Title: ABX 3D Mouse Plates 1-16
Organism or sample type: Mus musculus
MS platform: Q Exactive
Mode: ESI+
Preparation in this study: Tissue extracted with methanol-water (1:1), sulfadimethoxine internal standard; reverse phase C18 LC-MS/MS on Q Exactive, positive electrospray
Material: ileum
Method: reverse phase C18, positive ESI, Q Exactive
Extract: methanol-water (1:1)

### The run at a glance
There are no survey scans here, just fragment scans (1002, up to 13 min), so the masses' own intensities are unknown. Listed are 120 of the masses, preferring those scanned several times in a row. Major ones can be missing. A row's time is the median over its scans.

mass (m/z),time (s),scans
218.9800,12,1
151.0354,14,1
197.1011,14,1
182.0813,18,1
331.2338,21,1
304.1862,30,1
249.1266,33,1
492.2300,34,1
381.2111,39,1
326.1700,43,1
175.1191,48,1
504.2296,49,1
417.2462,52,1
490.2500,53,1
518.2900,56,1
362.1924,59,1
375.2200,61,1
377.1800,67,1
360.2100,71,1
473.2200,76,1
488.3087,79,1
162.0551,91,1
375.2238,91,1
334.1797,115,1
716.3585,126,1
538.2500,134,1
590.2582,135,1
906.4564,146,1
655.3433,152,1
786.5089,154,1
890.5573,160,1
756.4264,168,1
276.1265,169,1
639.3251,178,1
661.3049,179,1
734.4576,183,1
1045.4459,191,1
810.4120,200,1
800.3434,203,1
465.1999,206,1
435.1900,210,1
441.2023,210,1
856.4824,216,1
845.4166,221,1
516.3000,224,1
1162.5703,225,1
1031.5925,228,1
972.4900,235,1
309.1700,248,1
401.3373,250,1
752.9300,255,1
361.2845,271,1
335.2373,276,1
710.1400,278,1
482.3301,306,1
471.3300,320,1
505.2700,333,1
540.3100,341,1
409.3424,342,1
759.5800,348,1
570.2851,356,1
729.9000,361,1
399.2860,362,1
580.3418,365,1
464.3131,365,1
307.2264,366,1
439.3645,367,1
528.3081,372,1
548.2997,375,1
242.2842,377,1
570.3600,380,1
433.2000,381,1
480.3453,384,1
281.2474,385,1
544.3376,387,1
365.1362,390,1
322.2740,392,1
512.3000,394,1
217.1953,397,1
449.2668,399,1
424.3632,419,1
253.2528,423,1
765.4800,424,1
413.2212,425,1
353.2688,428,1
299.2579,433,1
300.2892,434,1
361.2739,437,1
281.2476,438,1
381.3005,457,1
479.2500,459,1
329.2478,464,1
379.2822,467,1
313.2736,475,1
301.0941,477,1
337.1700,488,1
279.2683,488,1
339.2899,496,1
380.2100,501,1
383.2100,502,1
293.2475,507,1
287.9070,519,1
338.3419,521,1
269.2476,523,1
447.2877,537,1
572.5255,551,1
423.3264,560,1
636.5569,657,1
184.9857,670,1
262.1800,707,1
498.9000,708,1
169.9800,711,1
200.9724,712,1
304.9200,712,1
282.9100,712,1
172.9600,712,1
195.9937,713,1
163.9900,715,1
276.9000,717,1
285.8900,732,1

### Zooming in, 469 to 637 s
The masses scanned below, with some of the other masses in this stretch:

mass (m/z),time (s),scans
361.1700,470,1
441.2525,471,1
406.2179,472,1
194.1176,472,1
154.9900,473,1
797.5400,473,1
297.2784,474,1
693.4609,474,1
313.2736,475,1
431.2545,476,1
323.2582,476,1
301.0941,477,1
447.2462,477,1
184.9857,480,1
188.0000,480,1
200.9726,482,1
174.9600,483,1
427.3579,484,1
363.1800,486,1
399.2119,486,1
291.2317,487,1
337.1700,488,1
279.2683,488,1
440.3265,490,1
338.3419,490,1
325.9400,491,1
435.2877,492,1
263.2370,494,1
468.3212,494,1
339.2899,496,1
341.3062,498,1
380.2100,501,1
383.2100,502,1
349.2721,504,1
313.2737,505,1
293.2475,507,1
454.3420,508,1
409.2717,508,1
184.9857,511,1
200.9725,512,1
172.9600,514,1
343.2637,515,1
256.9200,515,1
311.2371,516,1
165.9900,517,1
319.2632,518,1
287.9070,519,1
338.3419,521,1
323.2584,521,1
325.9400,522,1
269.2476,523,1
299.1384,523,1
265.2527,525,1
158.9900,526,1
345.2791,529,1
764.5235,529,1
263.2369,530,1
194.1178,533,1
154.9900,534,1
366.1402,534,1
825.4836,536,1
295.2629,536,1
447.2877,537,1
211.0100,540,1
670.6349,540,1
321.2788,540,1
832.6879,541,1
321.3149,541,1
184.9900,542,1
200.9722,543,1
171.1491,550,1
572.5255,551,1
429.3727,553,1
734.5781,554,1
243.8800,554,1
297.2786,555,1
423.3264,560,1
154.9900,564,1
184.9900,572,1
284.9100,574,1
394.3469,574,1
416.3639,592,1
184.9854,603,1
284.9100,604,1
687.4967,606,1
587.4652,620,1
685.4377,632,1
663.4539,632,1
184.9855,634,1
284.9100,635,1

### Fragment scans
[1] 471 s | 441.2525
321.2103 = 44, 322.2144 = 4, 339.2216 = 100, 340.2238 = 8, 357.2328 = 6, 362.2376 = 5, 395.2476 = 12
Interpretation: Precursor loses CH2O2 to 395.2476. Ranked ion formulas (unconfirmed): C21H37N4O4S+ 0.29; C20H43O6P2+ 0.28. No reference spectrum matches.

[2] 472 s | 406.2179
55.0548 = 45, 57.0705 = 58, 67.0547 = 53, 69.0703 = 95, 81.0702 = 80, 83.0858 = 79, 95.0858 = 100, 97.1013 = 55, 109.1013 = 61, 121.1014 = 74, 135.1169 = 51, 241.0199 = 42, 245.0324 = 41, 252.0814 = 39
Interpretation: By mass alone: 135.1169 C10H15+, 121.1014 C9H13+, 109.1013 C8H13+, 97.1013 C7H13+, 95.0858 C7H11+, 83.0858 C6H11+, 81.0702 C6H9+, 69.0703 C5H9+, 67.0547 C5H7+, 57.0705 C4H9+, 55.0548 C4H7+. No formula scored well. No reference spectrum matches.

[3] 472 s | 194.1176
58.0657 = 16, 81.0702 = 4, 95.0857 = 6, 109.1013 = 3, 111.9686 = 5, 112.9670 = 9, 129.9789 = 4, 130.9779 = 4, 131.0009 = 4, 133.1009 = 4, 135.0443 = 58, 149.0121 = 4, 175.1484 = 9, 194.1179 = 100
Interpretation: Tentatively (4-carboxyphenyl)methyl-trimethylazanium, C[N+](C)(C)Cc1ccc(C(=O)O)cc1 (C11H16NO2, [M]+). Estimated probability 0.52.
Fragment ions: 58.0657: C3H8N+ | 81.0702: C6H9+ | 95.0857: C7H11+ (C4H5NO2 lost) | 109.1013: C8H13+ (C3H3NO2 lost) | 133.1009: C10H13+ (CH3NO2 lost) | 135.0443: C8H7O2+ (C3H9N lost) | 194.1179: C11H16NO2+ precursor
Chance of each structure for C11H16NO2 [M]+: (4-carboxyphenyl)methyl-trimethylazanium, C[N+](C)(C)Cc1ccc(C(=O)O)cc1: 52% | (3-carboxyphenyl)methyl-trimethylazanium, C[N+](C)(C)Cc1cccc(C(=O)O)c1: 6% | something else: 42%

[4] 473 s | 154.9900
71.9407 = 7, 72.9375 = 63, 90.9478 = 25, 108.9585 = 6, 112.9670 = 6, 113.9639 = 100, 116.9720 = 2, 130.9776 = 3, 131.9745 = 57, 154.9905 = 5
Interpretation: Likely inorganic or metal-containing ion. Estimated probability 0.80.

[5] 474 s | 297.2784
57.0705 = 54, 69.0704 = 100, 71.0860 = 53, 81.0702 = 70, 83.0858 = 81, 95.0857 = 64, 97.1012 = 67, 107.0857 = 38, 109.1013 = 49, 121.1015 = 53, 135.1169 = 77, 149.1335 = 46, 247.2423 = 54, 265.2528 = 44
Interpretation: A weak lead: FA 18:1 methyl ester, C19H36O2, [M+H]+. Estimated probability 0.65.
Fragment ions: 57.0705: C4H9+ | 69.0704: C5H9+ | 71.0860: C5H11+ | 81.0702: C6H9+ | 83.0858: C6H11+ | 95.0857: C7H11+ | 97.1012: C7H13+ | 107.0857: C8H11+ | 109.1013: C8H13+ | 121.1015: C9H13+ | 135.1169: C10H15+ | 149.1335: C11H17+ | 247.2423: C18H31+ | 265.2528: C18H33O+ (CH4O lost)

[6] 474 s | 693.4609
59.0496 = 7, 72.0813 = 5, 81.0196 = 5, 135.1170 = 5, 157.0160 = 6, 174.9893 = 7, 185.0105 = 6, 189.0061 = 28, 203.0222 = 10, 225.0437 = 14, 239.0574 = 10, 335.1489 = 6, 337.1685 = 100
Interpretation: By mass alone: 135.1170 C10H15+, 72.0813 C4H10N+, 59.0496 C3H7O+. No formula scored well. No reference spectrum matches.

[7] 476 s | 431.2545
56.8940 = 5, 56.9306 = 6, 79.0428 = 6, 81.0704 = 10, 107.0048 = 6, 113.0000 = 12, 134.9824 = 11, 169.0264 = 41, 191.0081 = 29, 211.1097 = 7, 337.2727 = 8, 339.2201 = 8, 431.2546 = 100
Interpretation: Tentative composition C20H41NaO6P+. Estimated probability 0.54.
Fragment ions: 81.0704: C6H9+ | 134.9824: CH5NaO4P+ | 191.0081: C4H9NaO5P+ | 337.2727: C19H38NaO3+ (CH3O3P lost) | 431.2546: C20H41NaO6P+ precursor
Chance of each structure for C20H41O6P [M+Na]+: CCCCCCCCCCCCCCCC1OCC(COP(=O)(O)OC)O1 (in silico): 13% | something else: 87%

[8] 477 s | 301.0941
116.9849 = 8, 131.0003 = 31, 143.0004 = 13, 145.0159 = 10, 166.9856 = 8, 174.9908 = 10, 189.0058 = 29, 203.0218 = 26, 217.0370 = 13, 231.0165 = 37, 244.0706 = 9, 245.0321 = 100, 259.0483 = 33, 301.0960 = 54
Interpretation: Precursor loses C3H6 to 259.0483, C4H8 to 245.0321. Ranked ion formulas (unconfirmed): C12H18N2O5P+ 0.19. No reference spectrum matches.

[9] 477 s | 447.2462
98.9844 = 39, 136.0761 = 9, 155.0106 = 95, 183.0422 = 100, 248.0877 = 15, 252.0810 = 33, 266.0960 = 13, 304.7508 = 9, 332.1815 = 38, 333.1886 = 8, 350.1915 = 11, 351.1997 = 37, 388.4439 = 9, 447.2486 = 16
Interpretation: Tentative composition C20H41NaO7P+. This scan alone may not settle the call. Estimated probability 0.66.
Chance of each structure for C20H41O7P [M+Na]+: CCCCCCCCCCCCCCCC(=O)OCC(O)COP(=O)(O)OC: 38% | something else: 62%

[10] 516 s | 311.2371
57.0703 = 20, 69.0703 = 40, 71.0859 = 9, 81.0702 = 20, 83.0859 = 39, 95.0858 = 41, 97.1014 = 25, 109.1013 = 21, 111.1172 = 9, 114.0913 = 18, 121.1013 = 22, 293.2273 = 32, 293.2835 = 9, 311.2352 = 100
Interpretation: Precursor loses H2O to 293.2273. By mass alone: 121.1013 C9H13+, 111.1172 C8H15+, 109.1013 C8H13+, 97.1014 C7H13+, 95.0858 C7H11+, 83.0859 C6H11+, 81.0702 C6H9+, 71.0859 C5H11+, 69.0703 C5H9+, 57.0703 C4H9+. No formula scored well. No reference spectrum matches.

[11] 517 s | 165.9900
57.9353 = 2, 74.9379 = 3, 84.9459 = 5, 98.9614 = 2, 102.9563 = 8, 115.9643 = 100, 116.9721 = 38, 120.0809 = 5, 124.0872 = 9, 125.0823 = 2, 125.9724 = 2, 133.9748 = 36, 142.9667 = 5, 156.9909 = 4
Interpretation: Likely inorganic or metal-containing ion. Estimated probability 0.80.

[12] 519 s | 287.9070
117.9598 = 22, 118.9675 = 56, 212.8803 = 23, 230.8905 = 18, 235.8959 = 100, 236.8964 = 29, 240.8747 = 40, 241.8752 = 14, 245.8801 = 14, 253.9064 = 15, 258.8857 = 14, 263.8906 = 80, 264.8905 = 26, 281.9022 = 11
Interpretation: Likely inorganic or metal-containing ion. Estimated probability 0.80.

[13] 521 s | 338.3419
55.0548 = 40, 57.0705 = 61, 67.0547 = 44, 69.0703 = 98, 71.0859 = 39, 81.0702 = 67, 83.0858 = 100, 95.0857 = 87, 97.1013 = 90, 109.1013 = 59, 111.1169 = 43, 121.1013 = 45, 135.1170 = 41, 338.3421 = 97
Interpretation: C22H44NO+; most likely C22H43NO as [M+H]+. No structure assigned. Estimated probability 0.93. Likely class: Fatty Acyls.
Fragment ions: 55.0548: C4H7+ | 57.0705: C4H9+ | 67.0547: C5H7+ | 69.0703: C5H9+ | 71.0859: C5H11+ | 81.0702: C6H9+ | 83.0858: C6H11+ | 95.0857: C7H11+ | 97.1013: C7H13+ | 109.1013: C8H13+ | 111.1169: C8H15+ | 121.1013: C9H13+ | 135.1170: C10H15+ | 338.3421: C22H44NO+ precursor

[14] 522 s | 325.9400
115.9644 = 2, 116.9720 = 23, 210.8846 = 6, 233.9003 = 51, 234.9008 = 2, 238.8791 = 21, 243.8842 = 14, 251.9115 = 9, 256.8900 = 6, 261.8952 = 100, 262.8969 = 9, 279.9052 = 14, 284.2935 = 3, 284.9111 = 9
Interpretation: Likely inorganic or metal-containing ion. Estimated probability 0.80.

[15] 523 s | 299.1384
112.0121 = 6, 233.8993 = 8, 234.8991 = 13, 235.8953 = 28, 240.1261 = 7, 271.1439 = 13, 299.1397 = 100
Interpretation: The ion is C17H19N2O3+. This scan alone may not settle the call.

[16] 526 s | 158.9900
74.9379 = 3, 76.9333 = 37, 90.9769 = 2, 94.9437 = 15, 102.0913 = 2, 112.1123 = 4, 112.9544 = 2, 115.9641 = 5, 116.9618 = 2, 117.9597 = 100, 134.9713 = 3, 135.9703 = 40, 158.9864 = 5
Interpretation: Likely inorganic or metal-containing ion. Estimated probability 0.80.

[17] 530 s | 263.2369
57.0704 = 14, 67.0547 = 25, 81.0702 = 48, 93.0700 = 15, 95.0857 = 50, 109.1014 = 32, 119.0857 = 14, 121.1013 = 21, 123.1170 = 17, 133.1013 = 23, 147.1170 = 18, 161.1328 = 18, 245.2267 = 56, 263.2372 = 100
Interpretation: The ion is C18H31O+. Estimated probability 1.00.
Fragment ions: 57.0704: C4H9+ | 67.0547: C5H7+ | 81.0702: C6H9+ | 93.0700: C7H9+ | 95.0857: C7H11+ | 109.1014: C8H13+ | 119.0857: C9H11+ | 121.1013: C9H13+ | 123.1170: C9H15+ | 133.1013: C10H13+ | 147.1170: C11H15+ | 161.1328: C12H17+ | 245.2267: C18H29+ (H2O lost) | 263.2372: C18H31O+ precursor

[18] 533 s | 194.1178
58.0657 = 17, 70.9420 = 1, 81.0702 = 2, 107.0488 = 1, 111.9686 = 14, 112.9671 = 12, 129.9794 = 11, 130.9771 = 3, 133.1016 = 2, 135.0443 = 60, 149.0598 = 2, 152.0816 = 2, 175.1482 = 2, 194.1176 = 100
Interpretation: Tentatively (4-carboxyphenyl)methyl-trimethylazanium, C[N+](C)(C)Cc1ccc(C(=O)O)cc1 (C11H16NO2, [M]+). Estimated probability 0.55.
Fragment ions: 58.0657: C3H8N+ | 135.0443: C8H7O2+ (C3H9N lost) | 194.1176: C11H16NO2+ precursor
Chance of each structure for C11H16NO2 [M]+: (4-carboxyphenyl)methyl-trimethylazanium, C[N+](C)(C)Cc1ccc(C(=O)O)cc1: 55% | (3-carboxyphenyl)methyl-trimethylazanium, C[N+](C)(C)Cc1cccc(C(=O)O)c1: 6% | something else: 39%

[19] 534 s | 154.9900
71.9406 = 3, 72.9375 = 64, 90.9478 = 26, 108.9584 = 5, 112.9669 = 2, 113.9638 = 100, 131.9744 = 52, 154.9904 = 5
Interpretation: Likely inorganic or metal-containing ion. Estimated probability 0.80.

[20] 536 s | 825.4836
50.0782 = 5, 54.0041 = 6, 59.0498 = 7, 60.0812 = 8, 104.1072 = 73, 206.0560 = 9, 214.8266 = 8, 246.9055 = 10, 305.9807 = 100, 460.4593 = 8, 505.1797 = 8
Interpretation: By mass alone: 104.1072 C5H14NO+, 60.0812 C3H10N+, 59.0498 C3H7O+. Possible markers: 104.1072 (choline). No formula scored well. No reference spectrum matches.

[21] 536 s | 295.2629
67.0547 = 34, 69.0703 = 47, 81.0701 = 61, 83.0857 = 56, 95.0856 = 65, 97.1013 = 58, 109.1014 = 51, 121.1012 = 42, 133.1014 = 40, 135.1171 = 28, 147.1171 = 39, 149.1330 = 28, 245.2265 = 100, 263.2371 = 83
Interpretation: A weak lead: FA 18:1;O methyl ester, C19H36O3, [M+H-H2O]+. Estimated probability 0.66.
Fragment ions: 67.0547: C5H7+ | 69.0703: C5H9+ | 81.0701: C6H9+ | 83.0857: C6H11+ | 95.0856: C7H11+ | 97.1013: C7H13+ | 109.1014: C8H13+ | 121.1012: C9H13+ | 133.1014: C10H13+ | 135.1171: C10H15+ | 147.1171: C11H15+ | 149.1330: C11H17+ | 245.2265: C18H29+ | 263.2371: C18H31O+ (CH4O lost)

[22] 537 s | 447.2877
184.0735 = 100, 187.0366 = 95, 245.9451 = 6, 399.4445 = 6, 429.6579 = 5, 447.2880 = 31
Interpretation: Ranked ion formulas (unconfirmed): C23H44O6P+ 0.12. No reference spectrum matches.

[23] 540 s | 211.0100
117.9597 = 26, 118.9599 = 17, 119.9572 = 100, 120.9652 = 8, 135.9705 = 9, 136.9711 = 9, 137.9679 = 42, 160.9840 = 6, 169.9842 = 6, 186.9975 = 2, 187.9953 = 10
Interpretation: Likely inorganic or metal-containing ion. Estimated probability 0.80.

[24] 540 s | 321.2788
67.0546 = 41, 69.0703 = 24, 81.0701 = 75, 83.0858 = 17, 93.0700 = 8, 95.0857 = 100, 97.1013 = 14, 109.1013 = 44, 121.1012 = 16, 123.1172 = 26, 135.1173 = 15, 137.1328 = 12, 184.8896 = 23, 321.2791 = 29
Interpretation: A weak lead: FA 20:2;O methyl ester, C21H38O3, [M+H-H2O]+. Estimated probability 0.85.
Fragment ions: 67.0546: C5H7+ | 69.0703: C5H9+ | 81.0701: C6H9+ | 83.0858: C6H11+ | 93.0700: C7H9+ | 95.0857: C7H11+ | 97.1013: C7H13+ | 109.1013: C8H13+ | 121.1012: C9H13+ | 123.1172: C9H15+ | 135.1173: C10H15+ | 137.1328: C10H17+ | 321.2791: C21H37O2+ precursor

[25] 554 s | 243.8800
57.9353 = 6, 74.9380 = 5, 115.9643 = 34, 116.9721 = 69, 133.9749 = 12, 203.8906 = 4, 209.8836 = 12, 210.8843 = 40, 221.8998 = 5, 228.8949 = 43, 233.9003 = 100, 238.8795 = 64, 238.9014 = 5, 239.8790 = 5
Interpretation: Likely inorganic or metal-containing ion. Estimated probability 0.80.

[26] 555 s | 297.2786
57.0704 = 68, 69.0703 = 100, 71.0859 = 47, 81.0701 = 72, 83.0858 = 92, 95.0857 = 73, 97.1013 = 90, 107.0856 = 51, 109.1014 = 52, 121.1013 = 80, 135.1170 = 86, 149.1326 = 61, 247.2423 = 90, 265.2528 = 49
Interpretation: A weak lead: FA 18:1 methyl ester, C19H36O2, [M+H]+. Estimated probability 0.65.
Fragment ions: 57.0704: C4H9+ | 69.0703: C5H9+ | 71.0859: C5H11+ | 81.0701: C6H9+ | 83.0858: C6H11+ | 95.0857: C7H11+ | 97.1013: C7H13+ | 107.0856: C8H11+ | 109.1014: C8H13+ | 121.1013: C9H13+ | 135.1170: C10H15+ | 149.1326: C11H17+ | 247.2423: C18H31+ | 265.2528: C18H33O+ (CH4O lost)

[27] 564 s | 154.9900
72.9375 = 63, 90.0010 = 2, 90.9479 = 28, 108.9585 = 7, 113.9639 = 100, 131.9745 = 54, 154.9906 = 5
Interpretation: Likely inorganic or metal-containing ion. Estimated probability 0.80.

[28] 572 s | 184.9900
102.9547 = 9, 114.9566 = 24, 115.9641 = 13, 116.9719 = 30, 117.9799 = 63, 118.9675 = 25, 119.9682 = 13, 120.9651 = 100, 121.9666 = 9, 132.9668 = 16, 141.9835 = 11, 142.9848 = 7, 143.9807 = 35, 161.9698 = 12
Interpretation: Likely inorganic or metal-containing ion. Estimated probability 0.80.

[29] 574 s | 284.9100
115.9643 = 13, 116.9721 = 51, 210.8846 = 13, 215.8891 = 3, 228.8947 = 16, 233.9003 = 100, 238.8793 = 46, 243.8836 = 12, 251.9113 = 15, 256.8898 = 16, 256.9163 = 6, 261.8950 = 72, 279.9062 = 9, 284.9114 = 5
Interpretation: Likely inorganic or metal-containing ion. Estimated probability 0.80.

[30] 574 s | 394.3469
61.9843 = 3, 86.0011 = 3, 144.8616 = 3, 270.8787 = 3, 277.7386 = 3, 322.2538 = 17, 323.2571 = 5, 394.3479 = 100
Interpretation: C28H44N+; most likely C28H43N as [M+H]+. No structure assigned.

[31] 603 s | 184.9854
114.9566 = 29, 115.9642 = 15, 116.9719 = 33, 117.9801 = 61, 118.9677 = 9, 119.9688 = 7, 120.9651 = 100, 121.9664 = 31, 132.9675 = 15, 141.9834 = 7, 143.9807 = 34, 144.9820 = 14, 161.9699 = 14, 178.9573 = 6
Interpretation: Likely inorganic or metal-containing ion. This scan alone may not settle the call. Estimated probability 0.78.

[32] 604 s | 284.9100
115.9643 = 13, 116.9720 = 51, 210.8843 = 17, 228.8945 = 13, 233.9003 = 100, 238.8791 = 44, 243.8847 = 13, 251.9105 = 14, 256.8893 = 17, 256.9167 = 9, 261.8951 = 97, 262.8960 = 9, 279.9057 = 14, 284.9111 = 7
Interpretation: Likely inorganic or metal-containing ion. Estimated probability 0.80.

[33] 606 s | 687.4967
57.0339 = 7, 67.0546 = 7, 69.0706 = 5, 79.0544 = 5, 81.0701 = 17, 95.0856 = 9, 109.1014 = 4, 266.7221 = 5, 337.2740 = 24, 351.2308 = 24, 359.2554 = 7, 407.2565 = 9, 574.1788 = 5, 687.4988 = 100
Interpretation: Tentative composition C43H68NaO5+.
Fragment ions: 57.0339: C3H5O+ | 67.0546: C5H7+ | 69.0706: C5H9+ | 79.0544: C6H7+ | 81.0701: C6H9+ | 95.0856: C7H11+ | 109.1014: C8H13+ | 337.2740: C21H37O3+ | 351.2308: C22H32NaO2+ | 359.2554: C21H36NaO3+ | 407.2565: C25H36NaO3+ | 687.4988: C43H68NaO5+ precursor

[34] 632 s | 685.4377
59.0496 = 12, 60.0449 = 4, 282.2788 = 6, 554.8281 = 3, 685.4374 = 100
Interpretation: The ion is C42H63NaO4P+. This ion alone may not settle the call.

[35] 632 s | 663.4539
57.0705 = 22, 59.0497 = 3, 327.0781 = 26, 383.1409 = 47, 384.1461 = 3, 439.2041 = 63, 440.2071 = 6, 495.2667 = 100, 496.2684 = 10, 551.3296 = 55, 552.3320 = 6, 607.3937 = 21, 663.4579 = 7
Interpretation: Tris(2,4-di-tert-butylphenyl)phosphate, C42H63O4P, [M+H]+, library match (level 2). SMILES CC(C)(C)c1ccc(OP(=O)(Oc2ccc(C(C)(C)C)cc2C(C)(C)C)Oc2ccc(C(C)(C)C)cc2C(C)(C)C)c(C(C)(C)C)c1.
Fragment ions: 327.0781: C18H16O4P+ | 383.1409: C22H24O4P+ | 439.2041: C26H32O4P+ | 495.2667: C30H40O4P+ | 551.3296: C34H48O4P+ | 607.3937: C38H56O4P+ (C4H8 lost) | 663.4579: C42H64O4P+ precursor

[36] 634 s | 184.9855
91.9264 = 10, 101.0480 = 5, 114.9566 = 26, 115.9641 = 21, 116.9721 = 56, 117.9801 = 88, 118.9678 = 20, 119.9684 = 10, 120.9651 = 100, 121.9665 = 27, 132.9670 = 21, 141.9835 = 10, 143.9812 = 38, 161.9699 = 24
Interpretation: Likely inorganic or metal-containing ion. This scan alone may not settle the call. Estimated probability 0.78.

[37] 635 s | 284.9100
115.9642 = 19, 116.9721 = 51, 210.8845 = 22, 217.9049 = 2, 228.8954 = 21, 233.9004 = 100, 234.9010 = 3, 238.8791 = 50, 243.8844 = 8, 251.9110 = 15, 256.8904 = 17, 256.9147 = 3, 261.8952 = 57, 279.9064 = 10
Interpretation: Likely inorganic or metal-containing ion. Estimated probability 0.80.

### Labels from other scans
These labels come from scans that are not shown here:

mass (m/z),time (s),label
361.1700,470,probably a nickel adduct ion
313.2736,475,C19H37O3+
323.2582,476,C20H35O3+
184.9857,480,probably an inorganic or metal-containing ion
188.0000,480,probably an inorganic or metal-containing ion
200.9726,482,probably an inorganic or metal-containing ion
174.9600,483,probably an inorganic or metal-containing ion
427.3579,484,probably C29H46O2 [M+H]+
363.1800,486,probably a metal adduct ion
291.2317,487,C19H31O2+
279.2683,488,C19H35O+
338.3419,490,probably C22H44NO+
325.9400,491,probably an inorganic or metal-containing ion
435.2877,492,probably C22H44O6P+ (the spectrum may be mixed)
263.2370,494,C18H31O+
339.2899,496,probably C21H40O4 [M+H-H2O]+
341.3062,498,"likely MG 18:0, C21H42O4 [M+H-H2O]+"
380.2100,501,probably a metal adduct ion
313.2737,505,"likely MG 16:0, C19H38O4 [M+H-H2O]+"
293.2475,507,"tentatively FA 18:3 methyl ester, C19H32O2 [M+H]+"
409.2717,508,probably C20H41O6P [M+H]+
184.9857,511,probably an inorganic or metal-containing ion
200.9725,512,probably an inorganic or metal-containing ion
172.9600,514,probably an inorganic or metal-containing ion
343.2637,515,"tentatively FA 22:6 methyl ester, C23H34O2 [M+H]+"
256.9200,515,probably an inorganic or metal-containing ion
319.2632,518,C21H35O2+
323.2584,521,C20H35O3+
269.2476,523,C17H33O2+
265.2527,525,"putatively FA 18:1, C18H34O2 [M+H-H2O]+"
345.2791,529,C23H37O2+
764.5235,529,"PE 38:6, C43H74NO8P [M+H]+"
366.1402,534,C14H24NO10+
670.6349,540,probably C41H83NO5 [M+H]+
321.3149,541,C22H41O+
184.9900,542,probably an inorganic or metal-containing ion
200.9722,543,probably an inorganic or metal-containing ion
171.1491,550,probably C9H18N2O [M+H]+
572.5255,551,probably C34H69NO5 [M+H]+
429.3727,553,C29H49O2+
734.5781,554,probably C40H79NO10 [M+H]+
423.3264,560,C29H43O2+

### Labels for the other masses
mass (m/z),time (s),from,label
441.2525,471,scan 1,unassigned
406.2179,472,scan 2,unassigned
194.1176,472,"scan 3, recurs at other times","tentatively (4-carboxyphenyl)methyl-trimethylazanium, C11H16NO2 [M]+, usually a lab contaminant (perhaps background, or a peak's tail)"
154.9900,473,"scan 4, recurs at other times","probably an inorganic or metal-containing ion (perhaps background, or a peak's tail)"
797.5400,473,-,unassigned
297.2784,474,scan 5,"tentatively FA 18:1 methyl ester, C19H36O2 [M+H]+"
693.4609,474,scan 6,unassigned
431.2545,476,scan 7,tentatively C20H41NaO6P+
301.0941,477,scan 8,unassigned
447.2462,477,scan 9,tentatively C20H41NaO7P+
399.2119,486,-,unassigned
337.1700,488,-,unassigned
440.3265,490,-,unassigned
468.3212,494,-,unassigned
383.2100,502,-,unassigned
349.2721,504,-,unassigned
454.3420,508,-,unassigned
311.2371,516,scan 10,unassigned
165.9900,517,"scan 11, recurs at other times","probably an inorganic or metal-containing ion (perhaps background, or a peak's tail)"
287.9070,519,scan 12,probably an inorganic or metal-containing ion
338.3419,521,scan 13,probably C22H43NO [M+H]+
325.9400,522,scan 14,probably an inorganic or metal-containing ion
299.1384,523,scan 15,probably C17H19N2O3+
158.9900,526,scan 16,probably an inorganic or metal-containing ion
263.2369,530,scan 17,C18H31O+
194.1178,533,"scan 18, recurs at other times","tentatively (4-carboxyphenyl)methyl-trimethylazanium, C11H16NO2 [M]+, usually a lab contaminant (perhaps background, or a peak's tail)"
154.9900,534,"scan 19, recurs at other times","probably an inorganic or metal-containing ion (perhaps background, or a peak's tail)"
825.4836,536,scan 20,unassigned
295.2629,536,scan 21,"tentatively FA 18:1;O methyl ester, C19H36O3 [M+H-H2O]+"
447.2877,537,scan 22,unassigned
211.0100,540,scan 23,probably an inorganic or metal-containing ion
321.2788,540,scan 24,"tentatively FA 20:2;O methyl ester, C21H38O3 [M+H-H2O]+"
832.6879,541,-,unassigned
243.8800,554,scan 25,probably an inorganic or metal-containing ion
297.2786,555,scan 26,"tentatively FA 18:1 methyl ester, C19H36O2 [M+H]+"
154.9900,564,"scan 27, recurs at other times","probably an inorganic or metal-containing ion (perhaps background, or a peak's tail)"
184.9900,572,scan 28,probably an inorganic or metal-containing ion
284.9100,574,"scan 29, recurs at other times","probably an inorganic or metal-containing ion (perhaps background, or a peak's tail)"
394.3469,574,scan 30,probably C28H43N [M+H]+
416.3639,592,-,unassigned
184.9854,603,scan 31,probably an inorganic or metal-containing ion
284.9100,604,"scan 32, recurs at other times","probably an inorganic or metal-containing ion (perhaps background, or a peak's tail)"
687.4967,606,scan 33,tentatively C43H68NaO5+
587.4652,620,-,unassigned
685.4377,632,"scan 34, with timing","probably [M+Na]+ of the molecule that gives 663.4539 (putatively Tris(2,4-di-tert-butylphenyl)phosphate), usually a lab contaminant"
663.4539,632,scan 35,"putatively Tris(2,4-di-tert-butylphenyl)phosphate, C42H63O4P [M+H]+, usually a lab contaminant"
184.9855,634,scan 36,probably an inorganic or metal-containing ion
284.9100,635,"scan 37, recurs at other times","probably an inorganic or metal-containing ion (perhaps background, or a peak's tail)"

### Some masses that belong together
- At 632 s, 2 masses probably come from one molecule, putatively Tris(2,4-di-tert-butylphenyl)phosphate (C42H63O4P), usually a lab contaminant: 663.4539 [M+H]+ and 685.4377 [M+Na]+.